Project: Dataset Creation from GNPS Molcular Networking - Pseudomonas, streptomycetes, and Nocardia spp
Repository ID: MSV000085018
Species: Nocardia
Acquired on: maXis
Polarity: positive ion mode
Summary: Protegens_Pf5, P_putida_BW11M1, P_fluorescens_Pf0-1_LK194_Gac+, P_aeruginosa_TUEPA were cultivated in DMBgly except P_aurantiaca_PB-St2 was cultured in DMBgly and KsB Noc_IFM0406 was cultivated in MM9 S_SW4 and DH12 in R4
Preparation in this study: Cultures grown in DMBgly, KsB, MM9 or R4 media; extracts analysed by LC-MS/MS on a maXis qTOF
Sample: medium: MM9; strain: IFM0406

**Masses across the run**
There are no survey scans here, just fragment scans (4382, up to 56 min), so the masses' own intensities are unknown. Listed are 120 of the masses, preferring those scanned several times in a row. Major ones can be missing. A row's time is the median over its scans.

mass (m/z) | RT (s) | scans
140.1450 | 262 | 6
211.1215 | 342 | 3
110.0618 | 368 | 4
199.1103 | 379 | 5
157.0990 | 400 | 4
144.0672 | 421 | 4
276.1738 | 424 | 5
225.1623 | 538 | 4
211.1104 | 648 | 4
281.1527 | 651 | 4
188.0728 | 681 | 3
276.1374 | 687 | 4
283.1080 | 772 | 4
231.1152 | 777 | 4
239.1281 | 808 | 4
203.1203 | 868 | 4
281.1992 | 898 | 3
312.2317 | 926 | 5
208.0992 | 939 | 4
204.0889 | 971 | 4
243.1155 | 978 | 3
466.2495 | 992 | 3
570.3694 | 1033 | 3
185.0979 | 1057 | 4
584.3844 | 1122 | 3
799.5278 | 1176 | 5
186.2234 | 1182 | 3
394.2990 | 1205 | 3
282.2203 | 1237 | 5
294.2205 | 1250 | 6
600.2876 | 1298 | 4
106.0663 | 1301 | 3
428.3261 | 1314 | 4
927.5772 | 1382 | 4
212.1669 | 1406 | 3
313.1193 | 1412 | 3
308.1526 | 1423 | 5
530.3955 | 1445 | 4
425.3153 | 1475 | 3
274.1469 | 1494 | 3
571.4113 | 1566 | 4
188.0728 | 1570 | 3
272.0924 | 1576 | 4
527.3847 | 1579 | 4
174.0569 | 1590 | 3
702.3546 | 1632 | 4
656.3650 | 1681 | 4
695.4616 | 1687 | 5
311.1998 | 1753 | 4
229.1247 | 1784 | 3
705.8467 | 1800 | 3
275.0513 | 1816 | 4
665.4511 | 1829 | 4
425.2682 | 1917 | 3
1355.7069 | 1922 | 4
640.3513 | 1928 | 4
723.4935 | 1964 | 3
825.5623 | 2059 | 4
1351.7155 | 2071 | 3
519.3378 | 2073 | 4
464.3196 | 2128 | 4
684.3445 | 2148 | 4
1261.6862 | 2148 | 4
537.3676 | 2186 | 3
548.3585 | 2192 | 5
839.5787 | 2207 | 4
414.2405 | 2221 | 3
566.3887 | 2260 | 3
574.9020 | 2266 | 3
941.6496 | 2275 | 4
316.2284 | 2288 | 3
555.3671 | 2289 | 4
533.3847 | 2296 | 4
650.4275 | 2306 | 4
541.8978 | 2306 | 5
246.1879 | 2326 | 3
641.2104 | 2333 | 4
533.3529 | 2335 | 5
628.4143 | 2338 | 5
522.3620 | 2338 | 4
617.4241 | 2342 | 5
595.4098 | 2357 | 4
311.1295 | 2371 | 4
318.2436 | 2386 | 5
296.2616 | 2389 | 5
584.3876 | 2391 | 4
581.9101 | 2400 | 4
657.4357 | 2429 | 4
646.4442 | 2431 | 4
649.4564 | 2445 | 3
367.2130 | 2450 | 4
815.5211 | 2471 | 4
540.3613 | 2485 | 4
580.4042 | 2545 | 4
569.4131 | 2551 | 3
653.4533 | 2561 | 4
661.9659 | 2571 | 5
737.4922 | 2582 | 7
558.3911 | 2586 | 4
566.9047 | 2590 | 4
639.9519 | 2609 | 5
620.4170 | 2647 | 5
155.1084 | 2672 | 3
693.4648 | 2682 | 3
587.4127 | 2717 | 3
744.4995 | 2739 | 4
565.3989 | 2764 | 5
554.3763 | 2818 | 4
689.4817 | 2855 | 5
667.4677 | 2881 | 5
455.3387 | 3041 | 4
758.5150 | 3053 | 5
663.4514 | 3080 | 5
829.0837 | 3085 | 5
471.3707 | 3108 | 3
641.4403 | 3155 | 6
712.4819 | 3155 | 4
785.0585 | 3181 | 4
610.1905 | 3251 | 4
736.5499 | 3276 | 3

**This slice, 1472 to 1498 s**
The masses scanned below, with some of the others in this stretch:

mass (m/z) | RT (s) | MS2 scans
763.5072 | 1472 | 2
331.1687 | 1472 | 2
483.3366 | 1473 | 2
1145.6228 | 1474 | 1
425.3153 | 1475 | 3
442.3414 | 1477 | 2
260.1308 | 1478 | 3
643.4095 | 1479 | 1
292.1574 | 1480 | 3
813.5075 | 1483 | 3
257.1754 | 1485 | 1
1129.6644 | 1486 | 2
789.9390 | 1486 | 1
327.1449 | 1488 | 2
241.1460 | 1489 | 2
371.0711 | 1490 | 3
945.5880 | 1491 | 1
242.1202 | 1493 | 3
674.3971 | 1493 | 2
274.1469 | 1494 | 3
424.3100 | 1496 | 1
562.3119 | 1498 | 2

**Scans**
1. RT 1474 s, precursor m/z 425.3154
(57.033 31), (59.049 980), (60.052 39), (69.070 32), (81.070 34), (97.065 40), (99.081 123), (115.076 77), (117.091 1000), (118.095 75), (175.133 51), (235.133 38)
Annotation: Likely PPG (7), CC(O)COC(C)COC(C)COC(C)COC(C)COC(C)COC(C)CO (C21H44O8, [M+H]+). Class: Organooxygen compounds.
Structure candidates for C21H44O8 [M+H]+, most likely first: PPG (7), CC(O)COC(C)COC(C)COC(C)COC(C)COC(C)COC(C)CO, p=0.88; not listed, p=0.12
Peaks: m/z 175.133 C9H19O3+; m/z 117.091 C6H13O2+; m/z 115.076 C6H11O2+; m/z 99.081 C6H11O+; m/z 59.049 C3H7O+

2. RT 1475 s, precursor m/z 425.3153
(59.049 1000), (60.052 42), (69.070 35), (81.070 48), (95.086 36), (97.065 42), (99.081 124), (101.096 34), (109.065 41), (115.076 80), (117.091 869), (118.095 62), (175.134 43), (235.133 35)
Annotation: Likely PPG (7), CC(O)COC(C)COC(C)COC(C)COC(C)COC(C)COC(C)CO (C21H44O8, [M+H]+). Class: Organooxygen compounds.
Structure candidates for C21H44O8 [M+H]+, most likely first: PPG (7), CC(O)COC(C)COC(C)COC(C)COC(C)COC(C)COC(C)CO, p=0.79; not listed, p=0.21
Peaks: m/z 175.134 C9H19O3+; m/z 117.091 C6H13O2+; m/z 115.076 C6H11O2+; m/z 109.065 C7H9O+; m/z 99.081 C6H11O+; m/z 97.065 C6H9O+; m/z 81.070 C6H9+; m/z 59.049 C3H7O+

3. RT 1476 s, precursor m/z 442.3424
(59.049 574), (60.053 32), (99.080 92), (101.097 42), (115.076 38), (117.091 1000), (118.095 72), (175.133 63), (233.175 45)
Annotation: Elutes with scan 1, and together they fit one molecule, C21H44O8, as [M+H]+ there and [M+NH4]+ here. Likely PPG (7), CC(O)COC(C)COC(C)COC(C)COC(C)COC(C)COC(C)CO (C21H44O8, [M+NH4]+). Class: Organooxygen compounds.
Structure candidates for C21H44O8 [M+NH4]+, most likely first: PPG (7), CC(O)COC(C)COC(C)COC(C)COC(C)COC(C)COC(C)CO, p=0.85; CC(O)COCC(C)OCC(C)OCC(C)OCC(C)OCC(C)OCC(C)O, p=0.03; not listed, p=0.12
Peaks: m/z 233.175 C12H25O4+; m/z 175.133 C9H19O3+; m/z 117.091 C6H13O2+; m/z 101.097 C6H13O+; m/z 99.080 C6H11O+; m/z 59.049 C3H7O+

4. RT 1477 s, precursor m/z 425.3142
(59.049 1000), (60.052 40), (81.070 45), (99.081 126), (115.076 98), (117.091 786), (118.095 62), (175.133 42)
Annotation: [M+H]+ of C21H44O8. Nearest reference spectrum PPG (7), CC(O)COC(C)COC(C)COC(C)COC(C)COC(C)COC(C)CO; the fit is partial, so an isomer is as likely.
Peaks: m/z 175.133 C9H19O3+; m/z 117.091 C6H13O2+; m/z 115.076 C6H11O2+; m/z 99.081 C6H11O+; m/z 59.049 C3H7O+

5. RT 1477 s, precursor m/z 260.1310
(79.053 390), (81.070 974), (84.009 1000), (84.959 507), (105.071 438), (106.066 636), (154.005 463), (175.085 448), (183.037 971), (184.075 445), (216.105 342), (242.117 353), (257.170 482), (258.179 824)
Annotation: Neutral losses: H2O to 242.117. Low-mass fragments fit 81.070 C6H9+. No confident formula. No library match.

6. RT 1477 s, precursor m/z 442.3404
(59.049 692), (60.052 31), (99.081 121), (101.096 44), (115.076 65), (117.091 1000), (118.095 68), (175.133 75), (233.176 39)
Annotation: Appears at about the same time as scan 1, and the two masses fit one molecule, C21H44O8, as [M+H]+ there and [M+NH4]+ here. Likely PPG (7), CC(O)COC(C)COC(C)COC(C)COC(C)COC(C)COC(C)CO (C21H44O8, [M+NH4]+). Class: Organooxygen compounds.
Structure candidates for C21H44O8 [M+NH4]+, most likely first: PPG (7), CC(O)COC(C)COC(C)COC(C)COC(C)COC(C)COC(C)CO, p=0.85; CC(O)COCC(C)OCC(C)OCC(C)OCC(C)OCC(C)OCC(C)O, p=0.03; not listed, p=0.12
Peaks: m/z 175.133 C9H19O3+; m/z 117.091 C6H13O2+; m/z 115.076 C6H11O2+; m/z 101.096 C6H13O+; m/z 99.081 C6H11O+; m/z 59.049 C3H7O+

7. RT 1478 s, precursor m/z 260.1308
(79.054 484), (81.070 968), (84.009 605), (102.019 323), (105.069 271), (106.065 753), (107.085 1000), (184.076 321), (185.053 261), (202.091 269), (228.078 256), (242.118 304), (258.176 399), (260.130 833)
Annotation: Level 4: C15H18NO3+.
Peaks: m/z 260.130 C15H18NO3+ precursor; m/z 242.118 C15H16NO2+ loss of H2O; m/z 228.078 C14H12O3+•; m/z 184.076 C12H10NO+ loss of C3H8O2; m/z 107.085 C8H11+ loss of C7H7NO3; m/z 106.065 C7H8N+ loss of C8H10O3; m/z 105.069 C8H9+ loss of C7H9NO3; m/z 102.019 C3H4NO3+ loss of C12H14; m/z 81.070 C6H9+ loss of C9H9NO3; m/z 79.054 C6H7+ loss of C9H11NO3

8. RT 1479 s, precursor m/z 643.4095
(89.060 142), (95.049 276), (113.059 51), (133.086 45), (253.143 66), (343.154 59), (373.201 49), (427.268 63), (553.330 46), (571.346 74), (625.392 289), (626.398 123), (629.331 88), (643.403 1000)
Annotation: Neutral losses: H2O to 625.392. Low-mass fragments fit 89.060 C4H9O2+. Possible markers: 89.060 (polyethylene glycol unit). No confident formula. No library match.

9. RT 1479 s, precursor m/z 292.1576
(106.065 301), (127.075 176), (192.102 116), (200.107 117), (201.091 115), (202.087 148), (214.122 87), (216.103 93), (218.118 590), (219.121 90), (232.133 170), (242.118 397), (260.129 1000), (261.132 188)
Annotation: Likely formula C16H21NO4 ([M+H]+, ion C16H22NO4+).
Peaks: m/z 260.129 C15H18NO3+ loss of CH4O; m/z 242.118 C15H16NO2+; m/z 232.133 C14H18NO2+ loss of C2H4O2; m/z 218.118 C13H16NO2+ loss of C3H6O2; m/z 216.103 C13H14NO2+ loss of C3H8O2; m/z 214.122 C14H16NO+ loss of C2H6O3; m/z 202.087 C12H12NO2+ loss of C4H10O2; m/z 201.091 C13H13O2+ loss of C3H9NO2; m/z 200.107 C13H14NO+ loss of C3H8O3; m/z 192.102 C11H14NO2+ loss of C5H8O2; m/z 127.075 C7H11O2+ loss of C9H11NO2; m/z 106.065 C7H8N+ loss of C9H14O4

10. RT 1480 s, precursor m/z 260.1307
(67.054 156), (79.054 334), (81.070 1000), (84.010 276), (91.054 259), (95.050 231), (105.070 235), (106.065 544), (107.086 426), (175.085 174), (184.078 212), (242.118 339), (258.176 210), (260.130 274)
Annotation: Ion formula C15H18NO3+; adduct and structure open.
Peaks: m/z 260.130 C15H18NO3+ precursor; m/z 242.118 C15H16NO2+ loss of H2O; m/z 107.086 C8H11+ loss of C7H7NO3; m/z 106.065 C7H8N+ loss of C8H10O3; m/z 105.070 C8H9+ loss of C7H9NO3; m/z 95.050 C6H7O+ loss of C9H11NO2; m/z 91.054 C7H7+ loss of C8H11NO3; m/z 81.070 C6H9+ loss of C9H9NO3; m/z 79.054 C6H7+ loss of C9H11NO3; m/z 67.054 C5H7+ loss of C10H11NO3

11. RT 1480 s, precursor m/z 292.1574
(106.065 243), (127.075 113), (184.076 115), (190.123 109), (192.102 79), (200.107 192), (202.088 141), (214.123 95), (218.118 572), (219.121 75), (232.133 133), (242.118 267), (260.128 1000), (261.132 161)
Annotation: Likely formula C16H21NO4 ([M+H]+, ion C16H22NO4+).
Peaks: m/z 260.128 C15H18NO3+ loss of CH4O; m/z 242.118 C15H16NO2+; m/z 232.133 C14H18NO2+ loss of C2H4O2; m/z 218.118 C13H16NO2+ loss of C3H6O2; m/z 214.123 C14H16NO+ loss of C2H6O3; m/z 202.088 C12H12NO2+ loss of C4H10O2; m/z 200.107 C13H14NO+ loss of C3H8O3; m/z 192.102 C11H14NO2+ loss of C5H8O2; m/z 190.123 C12H16NO+ loss of C4H6O3; m/z 127.075 C7H11O2+ loss of C9H11NO2; m/z 106.065 C7H8N+ loss of C9H14O4

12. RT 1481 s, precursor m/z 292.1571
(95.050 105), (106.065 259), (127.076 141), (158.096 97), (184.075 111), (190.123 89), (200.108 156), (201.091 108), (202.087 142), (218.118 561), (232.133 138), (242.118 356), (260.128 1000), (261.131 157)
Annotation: Likely formula C16H21NO4 ([M+H]+, ion C16H22NO4+).
Peaks: m/z 260.128 C15H18NO3+ loss of CH4O; m/z 242.118 C15H16NO2+; m/z 232.133 C14H18NO2+ loss of C2H4O2; m/z 218.118 C13H16NO2+ loss of C3H6O2; m/z 202.087 C12H12NO2+ loss of C4H10O2; m/z 201.091 C13H13O2+ loss of C3H9NO2; m/z 200.108 C13H14NO+ loss of C3H8O3; m/z 190.123 C12H16NO+ loss of C4H6O3; m/z 158.096 C11H12N+ loss of C5H10O4; m/z 127.076 C7H11O2+ loss of C9H11NO2; m/z 106.065 C7H8N+ loss of C9H14O4; m/z 95.050 C6H7O+ loss of C10H15NO3

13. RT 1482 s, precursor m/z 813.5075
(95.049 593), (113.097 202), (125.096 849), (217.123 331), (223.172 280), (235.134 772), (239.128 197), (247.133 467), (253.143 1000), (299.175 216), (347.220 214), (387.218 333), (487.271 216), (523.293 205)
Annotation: Likely formula C43H72O14 ([M+H]+, ion C43H73O14+).
Peaks: m/z 523.293 C28H43O9+; m/z 387.218 C23H31O5+; m/z 347.220 C21H31O4+; m/z 253.143 C14H21O4+; m/z 247.133 C15H19O3+; m/z 239.128 C13H19O4+; m/z 235.134 C14H19O3+; m/z 217.123 C14H17O2+; m/z 125.096 C8H13O+; m/z 113.097 C7H13O+; m/z 95.049 C6H7O+

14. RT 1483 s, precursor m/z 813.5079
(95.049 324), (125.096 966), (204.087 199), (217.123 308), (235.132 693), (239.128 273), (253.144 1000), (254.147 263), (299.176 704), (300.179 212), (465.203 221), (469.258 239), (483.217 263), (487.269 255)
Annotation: Likely formula C43H72O14 ([M+H]+, ion C43H73O14+).
Peaks: m/z 253.144 C14H21O4+; m/z 239.128 C13H19O4+; m/z 235.132 C14H19O3+; m/z 217.123 C14H17O2+; m/z 125.096 C8H13O+; m/z 95.049 C6H7O+

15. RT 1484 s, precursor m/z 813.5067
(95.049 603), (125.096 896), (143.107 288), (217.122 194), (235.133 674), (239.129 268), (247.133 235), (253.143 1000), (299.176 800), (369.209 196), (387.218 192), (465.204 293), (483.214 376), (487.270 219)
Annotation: Likely formula C43H72O14 ([M+H]+, ion C43H73O14+).
Peaks: m/z 387.218 C23H31O5+; m/z 369.209 C23H29O4+; m/z 253.143 C14H21O4+; m/z 247.133 C15H19O3+; m/z 239.129 C13H19O4+; m/z 235.133 C14H19O3+; m/z 217.122 C14H17O2+; m/z 143.107 C8H15O2+; m/z 125.096 C8H13O+; m/z 95.049 C6H7O+

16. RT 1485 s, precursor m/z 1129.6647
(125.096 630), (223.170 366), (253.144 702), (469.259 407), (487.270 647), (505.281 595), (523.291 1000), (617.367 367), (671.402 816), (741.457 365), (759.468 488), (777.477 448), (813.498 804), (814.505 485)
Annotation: Likely formula C58H96O21 ([M+H]+, ion C58H97O21+).
Structure candidates for C58H96O21 [M+H]+, most likely first: Apoptolidin, COCC(CC1OC(O)(C(O)C2CC(OC)C(O)CCC=C(C)C=CC(OC3OC(C)C(OC)C(O)C3O)C(C)C=C(C)C=C(C)C=C(C)C(=O)O2)C(C)C(O)C1C)OC1CC(C)(O)C(OC2CC(OC)C(O)C(C)O2)C(C)O1, p=0.12; Isoapoptolidin, COCC(CC1OC(O)(C2OC(=O)C(C)=CC(C)=CC(C)=CC(C)C(OC3OC(C)C(OC)C(O)C3O)C=CC(C)=CCCC(O)C(OC)CC2O)C(C)C(O)C1C)OC1CC(C)(O)C(OC2CC(OC)C(O)C(C)O2)C(C)O1, p=0.05; not listed, p=0.83
Peaks: m/z 814.505 C43H74O14+•; m/z 813.498 C43H73O14+; m/z 777.477 C43H69O12+; m/z 759.468 C43H67O11+; m/z 741.457 C43H65O10+; m/z 671.402 C35H59O12+; m/z 505.281 C28H41O8+; m/z 487.270 C28H39O7+; m/z 469.259 C28H37O6+; m/z 253.144 C14H21O4+; m/z 223.170 C14H23O2+; m/z 125.096 C8H13O+

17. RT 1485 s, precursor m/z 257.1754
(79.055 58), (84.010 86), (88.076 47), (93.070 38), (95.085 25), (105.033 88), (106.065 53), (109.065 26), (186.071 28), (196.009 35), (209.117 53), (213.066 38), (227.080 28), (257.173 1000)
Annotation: Low-mass fragments fit 109.065 C7H9O+, 106.065 C7H8N+, 93.070 C7H9+, 79.055 C6H7+. No confident formula. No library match.

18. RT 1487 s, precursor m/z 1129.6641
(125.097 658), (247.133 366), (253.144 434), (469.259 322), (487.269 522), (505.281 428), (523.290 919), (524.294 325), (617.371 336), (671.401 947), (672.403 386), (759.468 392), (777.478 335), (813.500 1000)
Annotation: Likely formula C58H96O21 ([M+H]+, ion C58H97O21+).
Structure candidates for C58H96O21 [M+H]+, most likely first: Apoptolidin, COCC(CC1OC(O)(C(O)C2CC(OC)C(O)CCC=C(C)C=CC(OC3OC(C)C(OC)C(O)C3O)C(C)C=C(C)C=C(C)C=C(C)C(=O)O2)C(C)C(O)C1C)OC1CC(C)(O)C(OC2CC(OC)C(O)C(C)O2)C(C)O1, p=0.12; Isoapoptolidin, COCC(CC1OC(O)(C2OC(=O)C(C)=CC(C)=CC(C)=CC(C)C(OC3OC(C)C(OC)C(O)C3O)C=CC(C)=CCCC(O)C(OC)CC2O)C(C)C(O)C1C)OC1CC(C)(O)C(OC2CC(OC)C(O)C(C)O2)C(C)O1, p=0.05; not listed, p=0.83
Peaks: m/z 813.500 C43H73O14+; m/z 777.478 C43H69O12+; m/z 759.468 C43H67O11+; m/z 671.401 C35H59O12+; m/z 505.281 C28H41O8+; m/z 487.269 C28H39O7+; m/z 469.259 C28H37O6+; m/z 253.144 C14H21O4+; m/z 247.133 C15H19O3+; m/z 125.097 C8H13O+

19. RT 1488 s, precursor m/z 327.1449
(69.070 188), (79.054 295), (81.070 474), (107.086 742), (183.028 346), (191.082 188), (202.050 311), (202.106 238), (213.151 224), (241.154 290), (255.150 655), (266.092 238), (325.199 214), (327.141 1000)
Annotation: Low-mass fragments fit 107.086 C8H11+, 81.070 C6H9+, 79.054 C6H7+, 69.070 C5H9+. No confident formula. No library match.

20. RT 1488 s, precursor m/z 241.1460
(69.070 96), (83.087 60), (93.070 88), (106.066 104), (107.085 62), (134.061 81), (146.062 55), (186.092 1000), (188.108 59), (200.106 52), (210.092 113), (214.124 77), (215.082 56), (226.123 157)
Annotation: Best ion formula, uncertain: C13H21O4+. This spectrum alone may not be enough to confirm it. Much of the strong signal is not assigned to this ion.

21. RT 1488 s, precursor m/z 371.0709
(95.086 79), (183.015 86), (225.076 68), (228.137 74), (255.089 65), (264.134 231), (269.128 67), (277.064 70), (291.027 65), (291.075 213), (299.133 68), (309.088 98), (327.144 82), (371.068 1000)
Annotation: Low-mass fragments fit 95.086 C7H11+. No confident formula. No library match.

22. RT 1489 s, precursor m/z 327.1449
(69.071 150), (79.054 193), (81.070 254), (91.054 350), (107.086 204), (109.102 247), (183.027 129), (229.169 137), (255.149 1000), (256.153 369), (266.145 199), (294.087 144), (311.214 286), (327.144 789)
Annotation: Best ion formula, uncertain: C14H24NaO7+. This spectrum alone may not be enough to confirm it.

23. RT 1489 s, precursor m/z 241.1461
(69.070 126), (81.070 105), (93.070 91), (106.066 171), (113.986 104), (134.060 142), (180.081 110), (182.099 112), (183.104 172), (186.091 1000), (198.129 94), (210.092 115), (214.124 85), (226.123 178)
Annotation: Low-mass fragments fit 106.066 C7H8N+, 93.070 C7H9+, 81.070 C6H9+, 69.070 C5H9+. Tentative formulas, best first: C14H17N4+, score 0.25. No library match.

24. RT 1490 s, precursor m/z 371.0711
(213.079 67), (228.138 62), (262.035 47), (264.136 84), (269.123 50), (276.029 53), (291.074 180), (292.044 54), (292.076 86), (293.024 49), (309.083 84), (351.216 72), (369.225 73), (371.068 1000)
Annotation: No confident formula. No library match.

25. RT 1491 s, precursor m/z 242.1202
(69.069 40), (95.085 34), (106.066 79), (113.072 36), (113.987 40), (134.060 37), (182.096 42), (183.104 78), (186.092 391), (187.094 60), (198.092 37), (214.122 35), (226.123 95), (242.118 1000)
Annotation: Ion formula C15H16NO2+; adduct and structure open.
Peaks: m/z 242.118 C15H16NO2+ precursor; m/z 214.122 C14H16NO+ loss of CO; m/z 198.092 C13H12NO+ loss of C2H4O; m/z 186.092 C12H12NO+ loss of C3H4O; m/z 183.104 C13H13N+•; m/z 182.096 C13H12N+ loss of C2H4O2; m/z 134.060 C8H8NO+ loss of C7H8O; m/z 106.066 C7H8N+ loss of C8H8O2; m/z 95.085 C7H11+ loss of C8H5NO2; m/z 69.069 C5H9+ loss of C10H7NO2

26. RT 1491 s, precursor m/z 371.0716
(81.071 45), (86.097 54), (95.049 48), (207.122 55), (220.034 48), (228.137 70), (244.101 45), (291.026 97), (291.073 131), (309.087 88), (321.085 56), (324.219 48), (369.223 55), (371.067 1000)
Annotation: Low-mass fragments fit 86.097 C5H12N+, 81.071 C6H9+. Possible markers: 86.097 (leucine or isoleucine immonium). No confident formula. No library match.

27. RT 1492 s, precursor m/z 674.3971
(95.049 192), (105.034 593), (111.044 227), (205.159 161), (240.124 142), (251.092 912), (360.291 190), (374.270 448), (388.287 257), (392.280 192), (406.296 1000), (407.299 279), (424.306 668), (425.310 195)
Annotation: Best ion formula, uncertain: C37H56NO10+.
Peaks: m/z 424.306 C24H42NO5+; m/z 406.296 C24H40NO4+; m/z 392.280 C23H38NO4+; m/z 388.287 C24H38NO3+; m/z 374.270 C23H36NO3+; m/z 360.291 C23H38NO2+; m/z 251.092 C13H15O5+; m/z 240.124 C12H18NO4+; m/z 205.159 C14H21O+; m/z 111.044 C6H7O2+; m/z 105.034 C7H5O+; m/z 95.049 C6H7O+

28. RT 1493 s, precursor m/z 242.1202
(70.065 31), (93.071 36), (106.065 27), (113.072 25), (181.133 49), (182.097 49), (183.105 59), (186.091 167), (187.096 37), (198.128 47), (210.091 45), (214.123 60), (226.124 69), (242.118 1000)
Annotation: Ion formula C15H16NO2+; adduct and structure open.
Peaks: m/z 242.118 C15H16NO2+ precursor; m/z 214.123 C14H16NO+ loss of CO; m/z 210.091 C14H12NO+ loss of CH4O; m/z 198.128 C14H16N+ loss of CO2; m/z 186.091 C12H12NO+ loss of C3H4O; m/z 183.105 C13H13N+•; m/z 182.097 C13H12N+ loss of C2H4O2; m/z 106.065 C7H8N+ loss of C8H8O2; m/z 93.071 C7H9+ loss of C8H7NO2; m/z 70.065 C4H8N+ loss of C11H8O2

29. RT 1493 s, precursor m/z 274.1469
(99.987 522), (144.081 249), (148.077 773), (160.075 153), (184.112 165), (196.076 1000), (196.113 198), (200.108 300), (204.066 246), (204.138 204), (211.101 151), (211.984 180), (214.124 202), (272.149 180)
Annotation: Likely formula C16H19NO3 ([M+H]+, ion C16H20NO3+).
Structure candidates for C16H19NO3 [M+H]+, most likely first: Prodolic acid, CCCC1(CC(=O)O)OCCc2c1[nH]c1ccccc21, p=0.44; beta-ERYTHROIDINE, COC1C=CC2=CCN3CCC4=C(CC(=O)OC4)C23C1, p=0.14; not listed, p=0.42
Peaks: m/z 214.124 C14H16NO+ loss of C2H4O2; m/z 211.101 C14H13NO+•; m/z 204.138 C13H18NO+ loss of C3H2O2; m/z 204.066 C11H10NO3+ loss of C5H10; m/z 200.108 C13H14NO+ loss of C3H6O2; m/z 196.113 C14H14N+ loss of C2H6O3; m/z 196.076 C13H10NO+; m/z 184.112 C13H14N+ loss of C3H6O3; m/z 160.075 C10H10NO+ loss of C6H10O2; m/z 148.077 C9H10NO+ loss of C7H10O2; m/z 144.081 C10H10N+ loss of C6H10O3

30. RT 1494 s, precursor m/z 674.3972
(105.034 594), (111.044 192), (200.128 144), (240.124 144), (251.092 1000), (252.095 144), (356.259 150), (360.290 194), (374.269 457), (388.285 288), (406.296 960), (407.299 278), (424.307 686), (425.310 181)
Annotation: Best ion formula, uncertain: C37H56NO10+.
Peaks: m/z 424.307 C24H42NO5+; m/z 406.296 C24H40NO4+; m/z 388.285 C24H38NO3+; m/z 374.269 C23H36NO3+; m/z 360.290 C23H38NO2+; m/z 356.259 C23H34NO2+; m/z 251.092 C13H15O5+; m/z 240.124 C12H18NO4+; m/z 200.128 C10H18NO3+; m/z 111.044 C6H7O2+; m/z 105.034 C7H5O+

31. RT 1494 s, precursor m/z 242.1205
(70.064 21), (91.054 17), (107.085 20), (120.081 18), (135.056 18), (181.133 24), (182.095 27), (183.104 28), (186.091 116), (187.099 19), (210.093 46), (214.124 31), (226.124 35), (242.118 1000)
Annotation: Likely formula C15H15NO2 ([M+H]+, ion C15H16NO2+).
Peaks: m/z 242.118 C15H16NO2+ precursor; m/z 214.124 C14H16NO+ loss of CO; m/z 210.093 C14H12NO+ loss of CH4O; m/z 187.099 C12H13NO+•; m/z 186.091 C12H12NO+ loss of C3H4O; m/z 183.104 C13H13N+•; m/z 120.081 C8H10N+ loss of C7H6O2; m/z 107.085 C8H11+ loss of C7H5NO2; m/z 91.054 C7H7+ loss of C8H9NO2; m/z 70.064 C4H8N+ loss of C11H8O2

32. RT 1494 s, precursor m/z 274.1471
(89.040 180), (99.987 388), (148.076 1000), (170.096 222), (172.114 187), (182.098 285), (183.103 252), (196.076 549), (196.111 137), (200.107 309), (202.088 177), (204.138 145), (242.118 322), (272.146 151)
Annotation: Likely formula C16H19NO3 ([M+H]+, ion C16H20NO3+).
Structure candidates for C16H19NO3 [M+H]+, most likely first: Prodolic acid, CCCC1(CC(=O)O)OCCc2c1[nH]c1ccccc21, p=0.07; beta-ERYTHROIDINE, COC1C=CC2=CCN3CCC4=C(CC(=O)OC4)C23C1, p=0.06; COC(=O)CCc1ccc2c(c1)NC(=O)C1CCCC21, p=0.05; not listed, p=0.82
Peaks: m/z 242.118 C15H16NO2+ loss of CH4O; m/z 204.138 C13H18NO+ loss of C3H2O2; m/z 200.107 C13H14NO+ loss of C3H6O2; m/z 196.111 C11H16O3+•; m/z 196.076 C13H10NO+; m/z 183.103 C10H15O3+ loss of C6H5N; m/z 182.098 C13H12N+ loss of C3H8O3; m/z 170.096 C12H12N+ loss of C4H8O3; m/z 148.076 C9H10NO+ loss of C7H10O2

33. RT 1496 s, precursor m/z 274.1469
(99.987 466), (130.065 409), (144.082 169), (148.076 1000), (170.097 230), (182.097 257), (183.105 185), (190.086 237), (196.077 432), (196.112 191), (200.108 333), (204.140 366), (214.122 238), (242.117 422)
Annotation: Likely formula C16H19NO3 ([M+H]+, ion C16H20NO3+).
Structure candidates for C16H19NO3 [M+H]+, most likely first: Prodolic acid, CCCC1(CC(=O)O)OCCc2c1[nH]c1ccccc21, p=0.10; beta-ERYTHROIDINE, COC1C=CC2=CCN3CCC4=C(CC(=O)OC4)C23C1, p=0.10; COC1C=CC2=CCN3CCC4=C(C=C(O)OC4)C23C1, p=0.08; COC(=O)CCc1ccc2c(c1)NC(=O)C1CCCC21, p=0.07; not listed, p=0.65
Peaks: m/z 242.117 C15H16NO2+ loss of CH4O; m/z 214.122 C14H16NO+ loss of C2H4O2; m/z 204.140 C13H18NO+ loss of C3H2O2; m/z 200.108 C13H14NO+ loss of C3H6O2; m/z 196.112 C14H14N+ loss of C2H6O3; m/z 196.077 C13H10NO+; m/z 190.086 C11H12NO2+ loss of C5H8O; m/z 183.105 C13H13N+•; m/z 182.097 C13H12N+ loss of C3H8O3; m/z 170.097 C12H12N+ loss of C4H8O3; m/z 148.076 C9H10NO+ loss of C7H10O2; m/z 144.082 C10H10N+ loss of C6H10O3; m/z 130.065 C9H8N+ loss of C7H12O3

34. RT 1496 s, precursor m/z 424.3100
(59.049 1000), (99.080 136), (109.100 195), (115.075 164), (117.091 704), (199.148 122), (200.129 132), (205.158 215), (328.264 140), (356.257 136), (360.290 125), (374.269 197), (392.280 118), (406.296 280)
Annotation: Best ion formula, uncertain: C24H42NO5+.
Peaks: m/z 406.296 C24H40NO4+ loss of H2O; m/z 392.280 C23H38NO4+ loss of CH4O; m/z 374.269 C23H36NO3+; m/z 360.290 C23H38NO2+ loss of CH2O2 + H2O; m/z 356.257 C23H34NO2+; m/z 328.264 C22H34NO+; m/z 205.158 C14H21O+; m/z 200.129 C10H18NO3+; m/z 199.148 C15H19+; m/z 117.091 C6H13O2+; m/z 115.075 C6H11O2+; m/z 109.100 C8H13+; m/z 99.080 C6H11O+; m/z 59.049 C3H7O+

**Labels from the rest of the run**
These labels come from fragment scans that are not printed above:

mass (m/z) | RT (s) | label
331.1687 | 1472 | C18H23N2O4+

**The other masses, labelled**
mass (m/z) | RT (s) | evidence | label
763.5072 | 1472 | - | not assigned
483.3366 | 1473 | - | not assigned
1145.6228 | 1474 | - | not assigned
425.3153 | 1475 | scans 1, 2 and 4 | likely PPG (7), C21H44O8 [M+H]+, usually a lab contaminant
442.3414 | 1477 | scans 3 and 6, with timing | probably [M+NH4]+ of the molecule that gives 425.3153 (likely PPG (7)), usually a lab contaminant
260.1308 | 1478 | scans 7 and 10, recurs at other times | C15H18NO3+ (perhaps background, or a peak's tail)
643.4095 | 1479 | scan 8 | not assigned
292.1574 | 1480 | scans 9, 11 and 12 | probably C16H21NO4 [M+H]+
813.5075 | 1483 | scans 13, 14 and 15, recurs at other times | probably C43H72O14 [M+H]+ (perhaps background, or a peak's tail)
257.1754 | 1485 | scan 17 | not assigned
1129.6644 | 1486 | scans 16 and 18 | probably C58H96O21 [M+H]+
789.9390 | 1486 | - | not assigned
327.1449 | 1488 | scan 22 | tentatively C14H24NaO7+
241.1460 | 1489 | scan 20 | tentatively C13H21O4+ (the spectrum may be mixed)
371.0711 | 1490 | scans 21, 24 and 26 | not assigned
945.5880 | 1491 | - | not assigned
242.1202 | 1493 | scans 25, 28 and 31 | probably C15H15NO2 [M+H]+
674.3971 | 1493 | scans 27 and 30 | tentatively C37H56NO10+
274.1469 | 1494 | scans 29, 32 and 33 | probably C16H19NO3 [M+H]+
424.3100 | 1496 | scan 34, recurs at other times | tentatively C24H42NO5+ (perhaps background, or a peak's tail)
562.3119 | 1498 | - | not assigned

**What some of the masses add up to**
- At 1475 s, 2 masses probably come from one molecule, likely PPG (7) (C21H44O8), usually a lab contaminant: 425.3153 [M+H]+ and 442.3414 [M+NH4]+.